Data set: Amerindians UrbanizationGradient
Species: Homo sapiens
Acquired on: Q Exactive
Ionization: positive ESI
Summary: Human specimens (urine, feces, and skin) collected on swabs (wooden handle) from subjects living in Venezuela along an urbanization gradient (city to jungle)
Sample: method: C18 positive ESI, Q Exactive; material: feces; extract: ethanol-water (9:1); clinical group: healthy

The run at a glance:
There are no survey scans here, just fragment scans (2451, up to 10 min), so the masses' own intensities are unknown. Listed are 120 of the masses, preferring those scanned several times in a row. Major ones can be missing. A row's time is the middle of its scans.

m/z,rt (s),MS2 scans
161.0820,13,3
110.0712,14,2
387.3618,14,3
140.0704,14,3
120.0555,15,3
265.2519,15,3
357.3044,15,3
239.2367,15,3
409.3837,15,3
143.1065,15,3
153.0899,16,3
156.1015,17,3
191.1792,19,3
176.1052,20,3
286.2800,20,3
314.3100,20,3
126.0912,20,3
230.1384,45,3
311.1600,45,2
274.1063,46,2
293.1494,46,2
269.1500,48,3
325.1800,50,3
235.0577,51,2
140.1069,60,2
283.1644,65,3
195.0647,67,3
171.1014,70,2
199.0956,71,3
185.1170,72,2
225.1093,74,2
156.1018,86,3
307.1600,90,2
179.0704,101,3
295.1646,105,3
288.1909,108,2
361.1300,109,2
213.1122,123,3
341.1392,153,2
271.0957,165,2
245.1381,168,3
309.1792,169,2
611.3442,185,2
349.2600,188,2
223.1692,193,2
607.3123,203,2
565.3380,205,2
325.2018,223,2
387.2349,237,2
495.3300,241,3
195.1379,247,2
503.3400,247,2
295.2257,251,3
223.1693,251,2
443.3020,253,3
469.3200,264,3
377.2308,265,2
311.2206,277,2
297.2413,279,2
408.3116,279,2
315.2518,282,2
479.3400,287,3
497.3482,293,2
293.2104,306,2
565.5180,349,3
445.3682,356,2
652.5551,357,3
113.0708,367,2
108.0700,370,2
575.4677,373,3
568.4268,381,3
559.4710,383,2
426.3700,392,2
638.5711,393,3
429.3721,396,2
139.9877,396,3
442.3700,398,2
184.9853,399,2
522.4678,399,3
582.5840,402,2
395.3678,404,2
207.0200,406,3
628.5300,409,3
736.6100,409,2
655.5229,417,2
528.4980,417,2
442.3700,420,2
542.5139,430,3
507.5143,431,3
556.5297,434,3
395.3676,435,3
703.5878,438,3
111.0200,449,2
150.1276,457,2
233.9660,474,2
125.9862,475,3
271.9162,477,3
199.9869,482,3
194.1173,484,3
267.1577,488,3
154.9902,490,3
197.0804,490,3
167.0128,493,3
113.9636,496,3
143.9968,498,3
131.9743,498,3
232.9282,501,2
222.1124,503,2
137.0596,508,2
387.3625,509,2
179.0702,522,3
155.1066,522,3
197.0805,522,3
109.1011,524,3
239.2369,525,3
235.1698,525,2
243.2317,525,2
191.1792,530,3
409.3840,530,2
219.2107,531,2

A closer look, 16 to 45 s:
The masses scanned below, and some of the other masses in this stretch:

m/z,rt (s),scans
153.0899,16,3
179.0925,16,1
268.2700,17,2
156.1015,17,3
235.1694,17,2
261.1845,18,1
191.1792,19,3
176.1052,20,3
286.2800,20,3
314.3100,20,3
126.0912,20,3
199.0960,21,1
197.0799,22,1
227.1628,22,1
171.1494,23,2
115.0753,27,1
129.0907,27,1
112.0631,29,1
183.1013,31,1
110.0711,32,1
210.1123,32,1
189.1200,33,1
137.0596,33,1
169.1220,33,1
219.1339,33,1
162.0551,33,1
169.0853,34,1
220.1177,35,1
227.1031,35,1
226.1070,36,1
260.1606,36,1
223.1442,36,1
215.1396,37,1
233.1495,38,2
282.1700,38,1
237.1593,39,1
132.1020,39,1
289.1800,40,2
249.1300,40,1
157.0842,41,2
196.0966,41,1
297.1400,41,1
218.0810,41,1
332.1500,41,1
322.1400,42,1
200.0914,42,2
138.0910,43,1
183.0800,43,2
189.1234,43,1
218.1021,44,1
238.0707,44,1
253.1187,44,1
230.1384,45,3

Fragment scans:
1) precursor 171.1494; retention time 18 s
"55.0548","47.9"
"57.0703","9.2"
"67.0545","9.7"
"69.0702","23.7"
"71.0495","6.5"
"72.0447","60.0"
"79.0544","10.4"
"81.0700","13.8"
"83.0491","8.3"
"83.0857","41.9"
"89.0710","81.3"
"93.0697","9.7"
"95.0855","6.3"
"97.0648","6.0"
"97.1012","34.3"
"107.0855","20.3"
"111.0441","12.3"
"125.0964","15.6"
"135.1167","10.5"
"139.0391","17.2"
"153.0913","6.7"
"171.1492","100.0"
[M+H]+ of C9H18N2O, probably 3-Cyclohexyl-1,1-dimethylurea, CN(C)C(=O)NC1CCCCC1. Confidence 0.79.
Assigned peaks: 55.0548: C4H7+ (C5H12N2O lost); 57.0703: C4H9+ (C5H10N2O lost); 67.0545: C5H7+ (C4H12N2O lost); 69.0702: C5H9+ (C4H10N2O lost); 71.0495: C4H7O+ (C5H12N2 lost); 72.0447: C3H6NO+ (C6H13N lost); 79.0544: C6H7+; 81.0700: C6H9+ (C3H10N2O lost); 83.0491: C5H7O+ (C4H12N2 lost); 83.0857: C6H11+ from *C1CCCCC1; 89.0710: C3H9N2O+ (C6H10 lost); 93.0697: C7H9+; 95.0855: C7H11+ (C2H8N2O lost); 97.0648: C6H9O+ (C3H10N2 lost); 97.1012: C7H13+ (C2H6N2O lost); 107.0855: C8H11+; 125.0964: C8H13O+ (CH6N2 lost); 171.1492: precursor
Chance of each structure for C9H18N2O [M+H]+: 3-Cyclohexyl-1,1-dimethylurea, CN(C)C(=O)NC1CCCCC1 (79%); N,N,4,4,6-pentamethyl-5,6-dihydro-1,3-oxazin-2-amine, CC1CC(C)(C)N=C(N(C)C)O1 (5%); not listed (16%)

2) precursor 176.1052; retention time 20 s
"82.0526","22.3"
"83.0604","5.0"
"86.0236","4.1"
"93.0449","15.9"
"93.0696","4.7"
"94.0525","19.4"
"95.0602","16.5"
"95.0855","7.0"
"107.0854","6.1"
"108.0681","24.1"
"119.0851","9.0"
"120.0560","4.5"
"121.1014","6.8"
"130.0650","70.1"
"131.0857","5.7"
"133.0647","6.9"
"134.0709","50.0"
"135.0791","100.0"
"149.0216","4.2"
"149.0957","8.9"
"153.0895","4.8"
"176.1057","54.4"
Ion formula probably C9H15NNaO+. Another ion of the same compound would help confirm this.

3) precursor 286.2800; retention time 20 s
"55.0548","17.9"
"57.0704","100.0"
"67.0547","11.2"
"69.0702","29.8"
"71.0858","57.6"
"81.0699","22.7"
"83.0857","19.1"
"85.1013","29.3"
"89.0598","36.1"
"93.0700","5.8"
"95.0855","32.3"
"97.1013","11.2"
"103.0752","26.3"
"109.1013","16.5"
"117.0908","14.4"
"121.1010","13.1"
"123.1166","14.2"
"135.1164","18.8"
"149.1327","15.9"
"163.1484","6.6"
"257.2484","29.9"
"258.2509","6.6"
Small ions: 85.1013 C6H13+, 83.0857 C6H11+, 81.0699 C6H9+, 71.0858 C5H11+, 69.0702 C5H9+, 67.0547 C5H7+, 57.0704 C4H9+, 55.0548 C4H7+.

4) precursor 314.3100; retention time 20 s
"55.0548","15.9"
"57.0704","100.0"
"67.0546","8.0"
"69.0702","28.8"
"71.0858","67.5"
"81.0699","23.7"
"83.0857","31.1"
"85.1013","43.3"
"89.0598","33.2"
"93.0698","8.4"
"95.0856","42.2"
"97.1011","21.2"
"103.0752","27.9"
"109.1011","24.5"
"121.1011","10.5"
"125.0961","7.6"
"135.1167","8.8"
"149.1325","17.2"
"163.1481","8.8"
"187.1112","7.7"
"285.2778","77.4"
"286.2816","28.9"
Small ions: 109.1011 C8H13+, 97.1011 C7H13+, 95.0856 C7H11+, 93.0698 C7H9+, 89.0598 C4H9O2+, 85.1013 C6H13+, 83.0857 C6H11+, 81.0699 C6H9+, 71.0858 C5H11+, 69.0702 C5H9+, 67.0546 C5H7+, 57.0704 C4H9+, 55.0548 C4H7+.

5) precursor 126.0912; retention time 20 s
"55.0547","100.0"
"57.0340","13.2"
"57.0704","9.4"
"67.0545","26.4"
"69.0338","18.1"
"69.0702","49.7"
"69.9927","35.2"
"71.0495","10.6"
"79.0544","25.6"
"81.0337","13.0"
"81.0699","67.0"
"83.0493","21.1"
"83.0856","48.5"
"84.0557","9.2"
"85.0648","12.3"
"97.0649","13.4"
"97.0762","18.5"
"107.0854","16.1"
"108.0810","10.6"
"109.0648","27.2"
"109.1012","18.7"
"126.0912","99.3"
Composition C7H12NO+; not identified further. Confidence 1.00.
Assigned peaks: 55.0547: C4H7+ (C3H5NO lost); 57.0340: C3H5O+ (C4H7N lost); 57.0704: C4H9+ (C3H3NO lost); 67.0545: C5H7+ (C2H5NO lost); 69.0338: C4H5O+ (C3H7N lost); 69.0702: C5H9+ (C2H3NO lost); 71.0495: C4H7O+ (C3H5N lost); 79.0544: C6H7+ (CH5NO lost); 81.0337: C5H5O+ (C2H7N lost); 81.0699: C6H9+ (CH3NO lost); 83.0493: C5H7O+ (C2H5N lost); 83.0856: C6H11+ (HNCO lost); 85.0648: C5H9O+ (C2H3N lost); 97.0649: C6H9O+ (CH3N lost); 108.0810: C7H10N+ (H2O lost); 109.0648: C7H9O+ (NH3 lost); 126.0912: precursor

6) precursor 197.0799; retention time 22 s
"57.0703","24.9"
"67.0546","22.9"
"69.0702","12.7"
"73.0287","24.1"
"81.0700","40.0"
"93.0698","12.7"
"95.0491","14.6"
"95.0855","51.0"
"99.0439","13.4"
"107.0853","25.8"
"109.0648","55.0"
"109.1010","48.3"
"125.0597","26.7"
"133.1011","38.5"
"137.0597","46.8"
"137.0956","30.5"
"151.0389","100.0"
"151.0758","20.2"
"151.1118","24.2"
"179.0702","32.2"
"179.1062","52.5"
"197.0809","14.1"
Ion C10H13O4+, likely [M+H]+ of C10H12O4; structure open. Confidence 0.92.
Assigned peaks: 57.0703: C4H9+ (C6H4O4 lost); 67.0546: C5H7+ (C5H6O4 lost); 69.0702: C5H9+ (C5H4O4 lost); 73.0287: C3H5O2+ (C7H8O2 lost); 81.0700: C6H9+ (C4H4O4 lost); 93.0698: C7H9+ (C3H4O4 lost); 95.0491: C6H7O+ (C4H6O3 lost); 95.0855: C7H11+ (C3H2O4 lost); 99.0439: C5H7O2+ (C5H6O2 lost); 107.0853: C8H11+ (C2H2O4 lost); 109.0648: C7H9O+ (C3H4O3 lost); 109.1010: C8H13+ (C2O4 lost); 125.0597: C7H9O2+ (C3H4O2 lost); 137.0597: C8H9O2+ (C2H4O2 lost); 151.0389: C8H7O3+ (C2H6O lost); 151.0758: C9H11O2+ (CH2O2 lost); 179.0702: C10H11O3+ (H2O lost); 197.0809: precursor

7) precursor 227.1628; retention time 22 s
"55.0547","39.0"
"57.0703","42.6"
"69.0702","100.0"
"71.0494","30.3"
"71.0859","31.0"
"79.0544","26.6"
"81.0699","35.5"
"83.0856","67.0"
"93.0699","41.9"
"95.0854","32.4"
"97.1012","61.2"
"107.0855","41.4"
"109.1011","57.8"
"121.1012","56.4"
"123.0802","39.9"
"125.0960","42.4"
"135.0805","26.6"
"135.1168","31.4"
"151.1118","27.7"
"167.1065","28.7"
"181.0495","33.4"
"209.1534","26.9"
Ion formula probably C13H23O3+. Confidence 0.75.
Assigned peaks: 55.0547: C4H7+ (C9H16O3 lost); 57.0703: C4H9+ (C9H14O3 lost); 69.0702: C5H9+ (C8H14O3 lost); 71.0494: C4H7O+ (C9H16O2 lost); 71.0859: C5H11+ (C8H12O3 lost); 79.0544: C6H7+ (C7H16O3 lost); 81.0699: C6H9+ (C7H14O3 lost); 83.0856: C6H11+ (C7H12O3 lost); 93.0699: C7H9+ (C6H14O3 lost); 95.0854: C7H11+ (C6H12O3 lost); 97.1012: C7H13+ (C6H10O3 lost); 107.0855: C8H11+ (C5H12O3 lost); 109.1011: C8H13+ (C5H10O3 lost); 123.0802: C8H11O+ (C5H12O2 lost); 125.0960: C8H13O+ (C5H10O2 lost); 151.1118: C10H15O+ (C3H8O2 lost); 167.1065: C10H15O2+ (C3H8O lost); 209.1534: C13H21O2+ (H2O lost)

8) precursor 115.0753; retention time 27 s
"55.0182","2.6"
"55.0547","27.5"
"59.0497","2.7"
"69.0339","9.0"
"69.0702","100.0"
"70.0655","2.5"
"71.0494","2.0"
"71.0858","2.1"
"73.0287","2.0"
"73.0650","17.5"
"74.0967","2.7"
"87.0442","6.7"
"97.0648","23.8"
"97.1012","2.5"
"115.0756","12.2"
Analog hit: Mevalolactone | CC1(O)CCOC(=O)C1 | [M+H]+ | delta -15.9949 | -O. Likely C6H10O2, observed as [M+H]+. Likely change: one oxygen fewer (a deoxy form). The link is tentative.
Assigned peaks: 55.0547: C4H7+ (C2H4O2 lost); 59.0497: C3H7O+ (C3H4O lost); 69.0339: C4H5O+ (C2H6O lost); 69.0702: C5H9+ (CH2O2 lost); 71.0494: C4H7O+ (C2H4O lost); 73.0650: C4H9O+ (C2H2O lost); 87.0442: C4H7O2+ (C2H4 lost); 97.0648: C6H9O+ (H2O lost); 115.0756: precursor

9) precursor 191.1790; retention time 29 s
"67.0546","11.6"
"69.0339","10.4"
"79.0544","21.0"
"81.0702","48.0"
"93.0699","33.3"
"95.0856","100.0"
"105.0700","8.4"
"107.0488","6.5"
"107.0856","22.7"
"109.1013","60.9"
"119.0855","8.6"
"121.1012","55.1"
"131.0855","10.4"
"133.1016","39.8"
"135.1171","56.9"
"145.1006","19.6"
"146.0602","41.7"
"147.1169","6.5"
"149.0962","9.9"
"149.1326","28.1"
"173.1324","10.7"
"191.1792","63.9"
Composition C14H23+; not identified further. Confidence 1.00.
Assigned peaks: 67.0546: C5H7+ (C9H16 lost); 79.0544: C6H7+ (C8H16 lost); 81.0702: C6H9+ (C8H14 lost); 93.0699: C7H9+ (C7H14 lost); 95.0856: C7H11+ (C7H12 lost); 105.0700: C8H9+ (C6H14 lost); 107.0856: C8H11+ (C6H12 lost); 109.1013: C8H13+ (C6H10 lost); 119.0855: C9H11+ (C5H12 lost); 147.1169: C11H15+ (C3H8 lost); 149.1326: C11H17+ (C3H6 lost); 191.1792: precursor

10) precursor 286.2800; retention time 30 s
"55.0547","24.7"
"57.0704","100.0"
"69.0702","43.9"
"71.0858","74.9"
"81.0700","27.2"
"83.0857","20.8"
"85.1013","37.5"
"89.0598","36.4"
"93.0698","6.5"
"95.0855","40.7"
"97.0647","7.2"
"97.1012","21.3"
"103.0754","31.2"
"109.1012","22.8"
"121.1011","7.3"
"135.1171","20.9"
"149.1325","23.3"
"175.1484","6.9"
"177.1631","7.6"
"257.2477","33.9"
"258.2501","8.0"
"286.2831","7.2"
Small ions: 85.1013 C6H13+, 83.0857 C6H11+, 81.0700 C6H9+, 71.0858 C5H11+, 69.0702 C5H9+, 57.0704 C4H9+, 55.0547 C4H7+.

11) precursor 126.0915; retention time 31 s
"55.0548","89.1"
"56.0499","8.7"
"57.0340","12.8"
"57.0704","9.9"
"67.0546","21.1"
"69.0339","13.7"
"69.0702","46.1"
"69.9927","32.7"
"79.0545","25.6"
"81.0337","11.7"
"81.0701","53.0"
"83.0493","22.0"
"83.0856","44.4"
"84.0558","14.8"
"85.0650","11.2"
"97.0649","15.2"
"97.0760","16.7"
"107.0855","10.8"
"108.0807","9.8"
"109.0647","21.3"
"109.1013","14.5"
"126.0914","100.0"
Composition C7H12NO+; not identified further. Confidence 1.00.
Assigned peaks: 55.0548: C4H7+ (C3H5NO lost); 56.0499: C3H6N+ (C4H6O lost); 57.0340: C3H5O+ (C4H7N lost); 57.0704: C4H9+ (C3H3NO lost); 67.0546: C5H7+ (C2H5NO lost); 69.0339: C4H5O+ (C3H7N lost); 69.0702: C5H9+ (C2H3NO lost); 79.0545: C6H7+ (CH5NO lost); 81.0337: C5H5O+ (C2H7N lost); 81.0701: C6H9+ (CH3NO lost); 83.0493: C5H7O+ (C2H5N lost); 83.0856: C6H11+ (HNCO lost); 85.0650: C5H9O+ (C2H3N lost); 97.0649: C6H9O+ (CH3N lost); 108.0807: C7H10N+ (H2O lost); 109.0647: C7H9O+ (NH3 lost); 126.0914: precursor

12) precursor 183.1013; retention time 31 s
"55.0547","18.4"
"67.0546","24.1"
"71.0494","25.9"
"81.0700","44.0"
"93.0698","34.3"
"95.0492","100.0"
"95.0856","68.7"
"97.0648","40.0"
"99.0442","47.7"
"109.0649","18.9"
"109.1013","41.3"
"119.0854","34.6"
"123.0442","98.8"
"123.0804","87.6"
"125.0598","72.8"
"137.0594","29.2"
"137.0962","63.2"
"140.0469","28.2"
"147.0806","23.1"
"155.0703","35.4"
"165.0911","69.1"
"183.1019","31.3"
Composition C10H15O3+; not identified further. Confidence 1.00.
Assigned peaks: 55.0547: C4H7+ (C6H8O3 lost); 67.0546: C5H7+ (C5H8O3 lost); 71.0494: C4H7O+ (C6H8O2 lost); 81.0700: C6H9+ (C4H6O3 lost); 93.0698: C7H9+ (C3H6O3 lost); 95.0492: C6H7O+ (C4H8O2 lost); 95.0856: C7H11+ (C3H4O3 lost); 97.0648: C6H9O+ (C4H6O2 lost); 99.0442: C5H7O2+ (C5H8O lost); 109.0649: C7H9O+ (C3H6O2 lost); 109.1013: C8H13+ (C2H2O3 lost); 119.0854: C9H11+ (CH2O2 + H2O lost); 123.0442: C7H7O2+ (C3H8O lost); 123.0804: C8H11O+ (C2H4O2 lost); 125.0598: C7H9O2+ (C3H6O lost); 137.0594: C8H9O2+ (C2H6O lost); 137.0962: C9H13O+ (CH2O2 lost); 140.0469: C7H8O3+•; 147.0806: C10H11O+ (2 H2O lost); 155.0703: C8H11O3+ (C2H4 lost); 165.0911: C10H13O2+ (H2O lost); 183.1019: precursor

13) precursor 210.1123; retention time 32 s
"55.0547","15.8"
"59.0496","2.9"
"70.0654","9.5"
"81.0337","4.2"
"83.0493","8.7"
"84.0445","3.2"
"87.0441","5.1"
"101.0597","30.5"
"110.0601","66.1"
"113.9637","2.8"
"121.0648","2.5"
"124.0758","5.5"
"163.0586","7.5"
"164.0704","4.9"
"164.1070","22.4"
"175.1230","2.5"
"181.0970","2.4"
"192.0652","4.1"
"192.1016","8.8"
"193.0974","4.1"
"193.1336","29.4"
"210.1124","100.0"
Composition C11H16NO3+; not identified further. Confidence 0.99.
Assigned peaks: 55.0547: C4H7+ (C7H9NO3 lost); 59.0496: C3H7O+ (C8H9NO2 lost); 70.0654: C4H8N+ (C7H8O3 lost); 81.0337: C5H5O+ (C6H11NO2 lost); 83.0493: C5H7O+ (C6H9NO2 lost); 84.0445: C4H6NO+ (C7H10O2 lost); 87.0441: C4H7O2+ (C7H9NO lost); 101.0597: C5H9O2+ (C6H7NO lost); 110.0601: C6H8NO+ (C5H8O2 lost); 124.0758: C7H10NO+ (C4H6O2 lost); 164.0704: C9H10NO2+ (C2H6O lost); 164.1070: C10H14NO+ (CH2O2 lost); 192.1016: C11H14NO2+ (H2O lost); 210.1124: precursor
Chance of each structure for C11H15NO3 [M+H]+: 5-(4-methyl-2-oxo-1-pyridinyl)pentanoic acid, Cc1ccn(CCCCC(=O)O)c(=O)c1 (6%); 5-(3-methyl-2-oxo-1-pyridinyl)pentanoic acid, Cc1cccn(CCCCC(=O)O)c1=O (4%); not listed (90%)

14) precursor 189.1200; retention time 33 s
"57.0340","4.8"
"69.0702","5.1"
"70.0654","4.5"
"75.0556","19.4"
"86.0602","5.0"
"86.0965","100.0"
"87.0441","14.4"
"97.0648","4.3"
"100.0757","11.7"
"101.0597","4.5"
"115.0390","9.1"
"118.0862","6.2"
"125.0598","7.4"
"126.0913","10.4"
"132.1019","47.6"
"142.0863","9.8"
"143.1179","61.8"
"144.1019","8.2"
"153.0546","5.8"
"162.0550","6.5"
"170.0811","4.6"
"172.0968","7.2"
Unknown.

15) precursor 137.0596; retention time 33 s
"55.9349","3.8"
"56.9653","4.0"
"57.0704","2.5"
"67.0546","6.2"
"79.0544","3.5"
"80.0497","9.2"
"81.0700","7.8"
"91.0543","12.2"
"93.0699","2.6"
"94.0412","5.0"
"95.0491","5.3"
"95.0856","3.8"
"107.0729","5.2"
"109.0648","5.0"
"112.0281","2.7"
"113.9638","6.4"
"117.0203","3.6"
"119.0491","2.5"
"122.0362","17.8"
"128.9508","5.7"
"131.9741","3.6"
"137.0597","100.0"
Composition C8H9O2+; not identified further. Confidence 0.99.
Assigned peaks: 67.0546: C5H7+ (C3H2O2 lost); 79.0544: C6H7+ (C2H2O2 lost); 81.0700: C6H9+ (C2O2 lost); 91.0543: C7H7+ (CH2O2 lost); 93.0699: C7H9+ (CO2 lost); 94.0412: C6H6O+•; 95.0491: C6H7O+ (C2H2O lost); 109.0648: C7H9O+ (CO lost); 119.0491: C8H7O+ (H2O lost); 122.0362: C7H6O2+•; 137.0597: precursor
Chance of each structure for C8H8O2 [M+H]+: 3-(3-methylfuran-2-yl)prop-2-enal, Cc1ccoc1C=CC=O (8%); Benzyl formate, O=COCc1ccccc1 (3%); 3-(5-Methyl-2-furyl)prop-2-enal, Cc1ccc(C=CC=O)o1 (3%); not listed (86%)

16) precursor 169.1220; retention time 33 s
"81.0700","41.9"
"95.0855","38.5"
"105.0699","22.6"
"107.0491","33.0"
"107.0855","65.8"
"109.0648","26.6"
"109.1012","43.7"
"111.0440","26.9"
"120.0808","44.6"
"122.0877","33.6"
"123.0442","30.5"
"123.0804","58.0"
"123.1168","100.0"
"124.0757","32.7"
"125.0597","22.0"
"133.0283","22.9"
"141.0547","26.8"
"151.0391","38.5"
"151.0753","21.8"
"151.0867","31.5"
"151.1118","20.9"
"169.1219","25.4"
Neutral losses: H2O to 151.1118, CH2O2 to 123.1168, C2H6O to 123.0804, C2H4O2 to 109.1012. Small ions: 123.1168 C9H15+, 109.1012 C8H13+, 107.0855 C8H11+, 95.0855 C7H11+, 81.0700 C6H9+.

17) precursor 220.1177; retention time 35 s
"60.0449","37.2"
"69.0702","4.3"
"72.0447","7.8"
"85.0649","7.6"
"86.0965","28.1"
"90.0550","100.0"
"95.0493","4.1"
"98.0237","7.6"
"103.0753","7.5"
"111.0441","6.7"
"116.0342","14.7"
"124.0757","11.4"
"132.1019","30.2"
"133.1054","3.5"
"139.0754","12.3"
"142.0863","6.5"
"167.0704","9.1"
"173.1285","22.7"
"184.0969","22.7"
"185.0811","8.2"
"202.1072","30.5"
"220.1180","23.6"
Composition C9H18NO5+; not identified further. Confidence 1.00.
Assigned peaks: 60.0449: C2H6NO+ (C7H12O4 lost); 69.0702: C5H9+ (C4H9NO5 lost); 72.0447: C3H6NO+ (C6H12O4 lost); 85.0649: C5H9O+ (C4H9NO4 lost); 86.0965: C5H12N+ (C4H6O5 lost); 90.0550: C3H8NO2+ (C6H10O3 lost); 95.0493: C6H7O+; 98.0237: C4H4NO2+; 103.0753: C5H11O2+ (C4H7NO3 lost); 111.0441: C6H7O2+; 116.0342: C4H6NO3+ (C5H12O2 lost); 124.0757: C7H10NO+; 132.1019: C6H14NO2+ (C3H4O3 lost); 139.0754: C8H11O2+; 142.0863: C7H12NO2+ (C2H6O3 lost); 167.0704: C9H11O3+ (2 H2O + NH3 lost); 184.0969: C9H14NO3+ (2 H2O lost); 185.0811: C9H13O4+ (H2O + NH3 lost); 202.1072: C9H16NO4+ (H2O lost); 220.1180: precursor

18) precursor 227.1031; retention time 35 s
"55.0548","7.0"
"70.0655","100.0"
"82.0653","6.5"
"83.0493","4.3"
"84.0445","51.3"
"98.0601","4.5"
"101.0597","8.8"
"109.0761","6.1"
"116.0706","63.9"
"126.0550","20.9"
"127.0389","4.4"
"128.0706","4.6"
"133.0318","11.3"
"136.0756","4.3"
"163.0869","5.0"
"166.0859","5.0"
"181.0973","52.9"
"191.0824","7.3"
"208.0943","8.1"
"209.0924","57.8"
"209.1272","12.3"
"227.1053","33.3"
Likely Cyclo(Pro-Glu), O=C(O)CCC1NC(=O)C2CCCN2C1=O or a close isomer (C10H14N2O4, [M+H]+). Confidence 0.72.
Assigned peaks: 55.0548: C4H7+ (C6H8N2O4 lost); 70.0655: C4H8N+ (C6H7NO4 lost); 82.0653: C5H8N+ (C5H7NO4 lost); 83.0493: C5H7O+ (C5H8N2O3 lost); 84.0445: C4H6NO+ (C6H9NO3 lost); 98.0601: C5H8NO+ (C5H7NO3 lost); 101.0597: C5H9O2+ (C5H6N2O2 lost); 109.0761: C6H9N2+ (C4H6O4 lost); 116.0706: C5H10NO2+ (C5H5NO2 lost); 126.0550: C6H8NO2+ (C4H7NO2 lost); 127.0389: C6H7O3+ (C4H8N2O lost); 128.0706: C6H10NO2+ (C4H5NO2 lost); 136.0756: C8H10NO+ (C2H5NO3 lost); 163.0869: C9H11N2O+ (CH2O2 + H2O lost); 166.0859: C9H12NO2+ (CH3NO2 lost); 181.0973: C9H13N2O2+ (CH2O2 lost); 191.0824: C10H11N2O2+ (2 H2O lost); 209.0924: C10H13N2O3+ (H2O lost); 227.1053: precursor

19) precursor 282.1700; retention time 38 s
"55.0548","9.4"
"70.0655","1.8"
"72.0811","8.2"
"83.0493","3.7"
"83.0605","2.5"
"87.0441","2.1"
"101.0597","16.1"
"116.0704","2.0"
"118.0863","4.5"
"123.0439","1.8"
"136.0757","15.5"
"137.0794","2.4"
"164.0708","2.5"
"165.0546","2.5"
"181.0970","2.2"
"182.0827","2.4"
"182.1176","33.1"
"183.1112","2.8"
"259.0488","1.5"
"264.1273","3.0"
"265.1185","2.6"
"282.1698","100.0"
Ion C15H24NO4+, likely [M+H]+ of C15H23NO4; structure open. A better scan would help confirm this. Confidence 0.78.
Assigned peaks: 55.0548: C4H7+; 70.0655: C4H8N+; 72.0811: C4H10N+; 83.0493: C5H7O+ (C10H17NO3 lost); 87.0441: C4H7O2+ (C11H17NO2 lost); 101.0597: C5H9O2+ (C10H15NO2 lost); 116.0704: C5H10NO2+ (C10H14O2 lost); 118.0863: C5H12NO2+ (C10H12O2 lost); 123.0439: C7H7O2+ (C8H17NO2 lost); 136.0757: C8H10NO+ (C7H14O3 lost); 164.0708: C9H10NO2+ (C6H14O2 lost); 165.0546: C9H9O3+ (C6H15NO lost); 182.1176: C10H16NO2+ (C5H8O2 lost); 282.1698: precursor

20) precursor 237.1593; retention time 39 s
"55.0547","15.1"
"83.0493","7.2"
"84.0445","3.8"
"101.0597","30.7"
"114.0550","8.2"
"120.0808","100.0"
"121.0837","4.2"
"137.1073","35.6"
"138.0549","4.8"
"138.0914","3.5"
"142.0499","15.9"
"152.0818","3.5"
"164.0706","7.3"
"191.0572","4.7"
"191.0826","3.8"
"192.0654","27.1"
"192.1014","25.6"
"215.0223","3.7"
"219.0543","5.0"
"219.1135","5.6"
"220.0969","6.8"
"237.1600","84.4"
Ion C13H21N2O2+, likely [M+H]+ of C13H20N2O2; structure open. A better scan would help confirm this. Confidence 0.77.
Assigned peaks: 55.0547: C4H7+ (C9H14N2O2 lost); 83.0493: C5H7O+ (C8H14N2O lost); 101.0597: C5H9O2+ (C8H12N2 lost); 114.0550: C5H8NO2+ (C8H13N lost); 120.0808: C8H10N+ (C5H11NO2 lost); 137.1073: C8H13N2+ (C5H8O2 lost); 138.0549: C7H8NO2+ (C6H13N lost); 164.0706: C9H10NO2+ (C4H11N lost); 192.1014: C11H14NO2+ (C2H7N lost); 237.1600: precursor

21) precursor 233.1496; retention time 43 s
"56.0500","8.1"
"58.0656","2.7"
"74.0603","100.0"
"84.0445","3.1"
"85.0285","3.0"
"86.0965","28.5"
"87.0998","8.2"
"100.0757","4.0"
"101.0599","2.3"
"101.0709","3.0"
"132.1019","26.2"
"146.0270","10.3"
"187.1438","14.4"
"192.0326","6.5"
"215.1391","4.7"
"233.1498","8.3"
Ion C10H21N2O4+, likely [M+H]+ of C10H20N2O4; structure open. Confidence 0.97. Class: Carboxylic acids and derivatives.
Assigned peaks: 56.0500: C3H6N+ (C7H15NO4 lost); 74.0603: C3H8NO+ (C7H13NO3 lost); 86.0965: C5H12N+ (C5H9NO4 lost); 132.1019: C6H14NO2+ (C4H7NO2 lost); 187.1438: C9H19N2O2+ (CH2O2 lost); 215.1391: C10H19N2O3+ (H2O lost); 233.1498: precursor

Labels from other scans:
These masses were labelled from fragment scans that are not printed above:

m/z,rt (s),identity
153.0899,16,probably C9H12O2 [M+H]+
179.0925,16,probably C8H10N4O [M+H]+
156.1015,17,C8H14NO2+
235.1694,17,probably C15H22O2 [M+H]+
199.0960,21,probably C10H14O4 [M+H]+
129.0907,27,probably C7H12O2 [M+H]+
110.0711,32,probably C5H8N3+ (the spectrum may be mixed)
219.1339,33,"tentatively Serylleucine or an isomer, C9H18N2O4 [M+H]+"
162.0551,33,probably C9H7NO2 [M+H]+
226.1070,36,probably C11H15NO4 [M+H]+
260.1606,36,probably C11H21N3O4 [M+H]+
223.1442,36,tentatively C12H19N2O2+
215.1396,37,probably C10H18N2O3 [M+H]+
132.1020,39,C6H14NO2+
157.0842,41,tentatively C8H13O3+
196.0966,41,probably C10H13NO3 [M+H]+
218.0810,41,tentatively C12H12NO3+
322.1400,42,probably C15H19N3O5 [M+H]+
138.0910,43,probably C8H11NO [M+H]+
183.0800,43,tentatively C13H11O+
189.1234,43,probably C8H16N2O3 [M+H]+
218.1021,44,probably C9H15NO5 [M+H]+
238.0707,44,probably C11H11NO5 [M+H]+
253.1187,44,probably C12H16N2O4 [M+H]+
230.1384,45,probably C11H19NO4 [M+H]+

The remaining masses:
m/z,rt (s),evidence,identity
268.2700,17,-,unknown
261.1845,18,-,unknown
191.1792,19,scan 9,C14H23+
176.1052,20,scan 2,tentatively C9H15NNaO+
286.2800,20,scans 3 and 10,unknown
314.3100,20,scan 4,unknown
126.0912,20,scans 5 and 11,C7H12NO+
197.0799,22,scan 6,probably C10H12O4 [M+H]+
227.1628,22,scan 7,tentatively C13H23O3+
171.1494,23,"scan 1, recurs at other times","likely 3-Cyclohexyl-1,1-dimethylurea, C9H18N2O [M+H]+ (perhaps background, or a peak's tail)"
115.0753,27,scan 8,probably C6H10O2 [M+H]+
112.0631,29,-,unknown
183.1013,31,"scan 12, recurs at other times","C10H15O3+ (perhaps background, or a peak's tail)"
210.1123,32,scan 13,C11H16NO3+
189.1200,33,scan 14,unknown
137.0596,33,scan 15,C8H9O2+
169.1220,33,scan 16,unknown
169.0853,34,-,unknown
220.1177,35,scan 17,C9H18NO5+
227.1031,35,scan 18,"likely Cyclo(Pro-Glu) or an isomer, C10H14N2O4 [M+H]+"
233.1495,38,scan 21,probably C10H20N2O4 [M+H]+
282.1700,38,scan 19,probably C15H23NO4 [M+H]+
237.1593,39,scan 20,probably C13H20N2O2 [M+H]+
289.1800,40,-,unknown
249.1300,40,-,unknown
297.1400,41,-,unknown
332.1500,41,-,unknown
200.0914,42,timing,probably [M+H-H2O]+ of the molecule that gives 218.1021 (C9H15NO5)

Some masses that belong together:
- At 44 s, 2 masses probably come from one molecule, C9H15NO5: 218.1021 [M+H]+ and 200.0914 [M+H-H2O]+.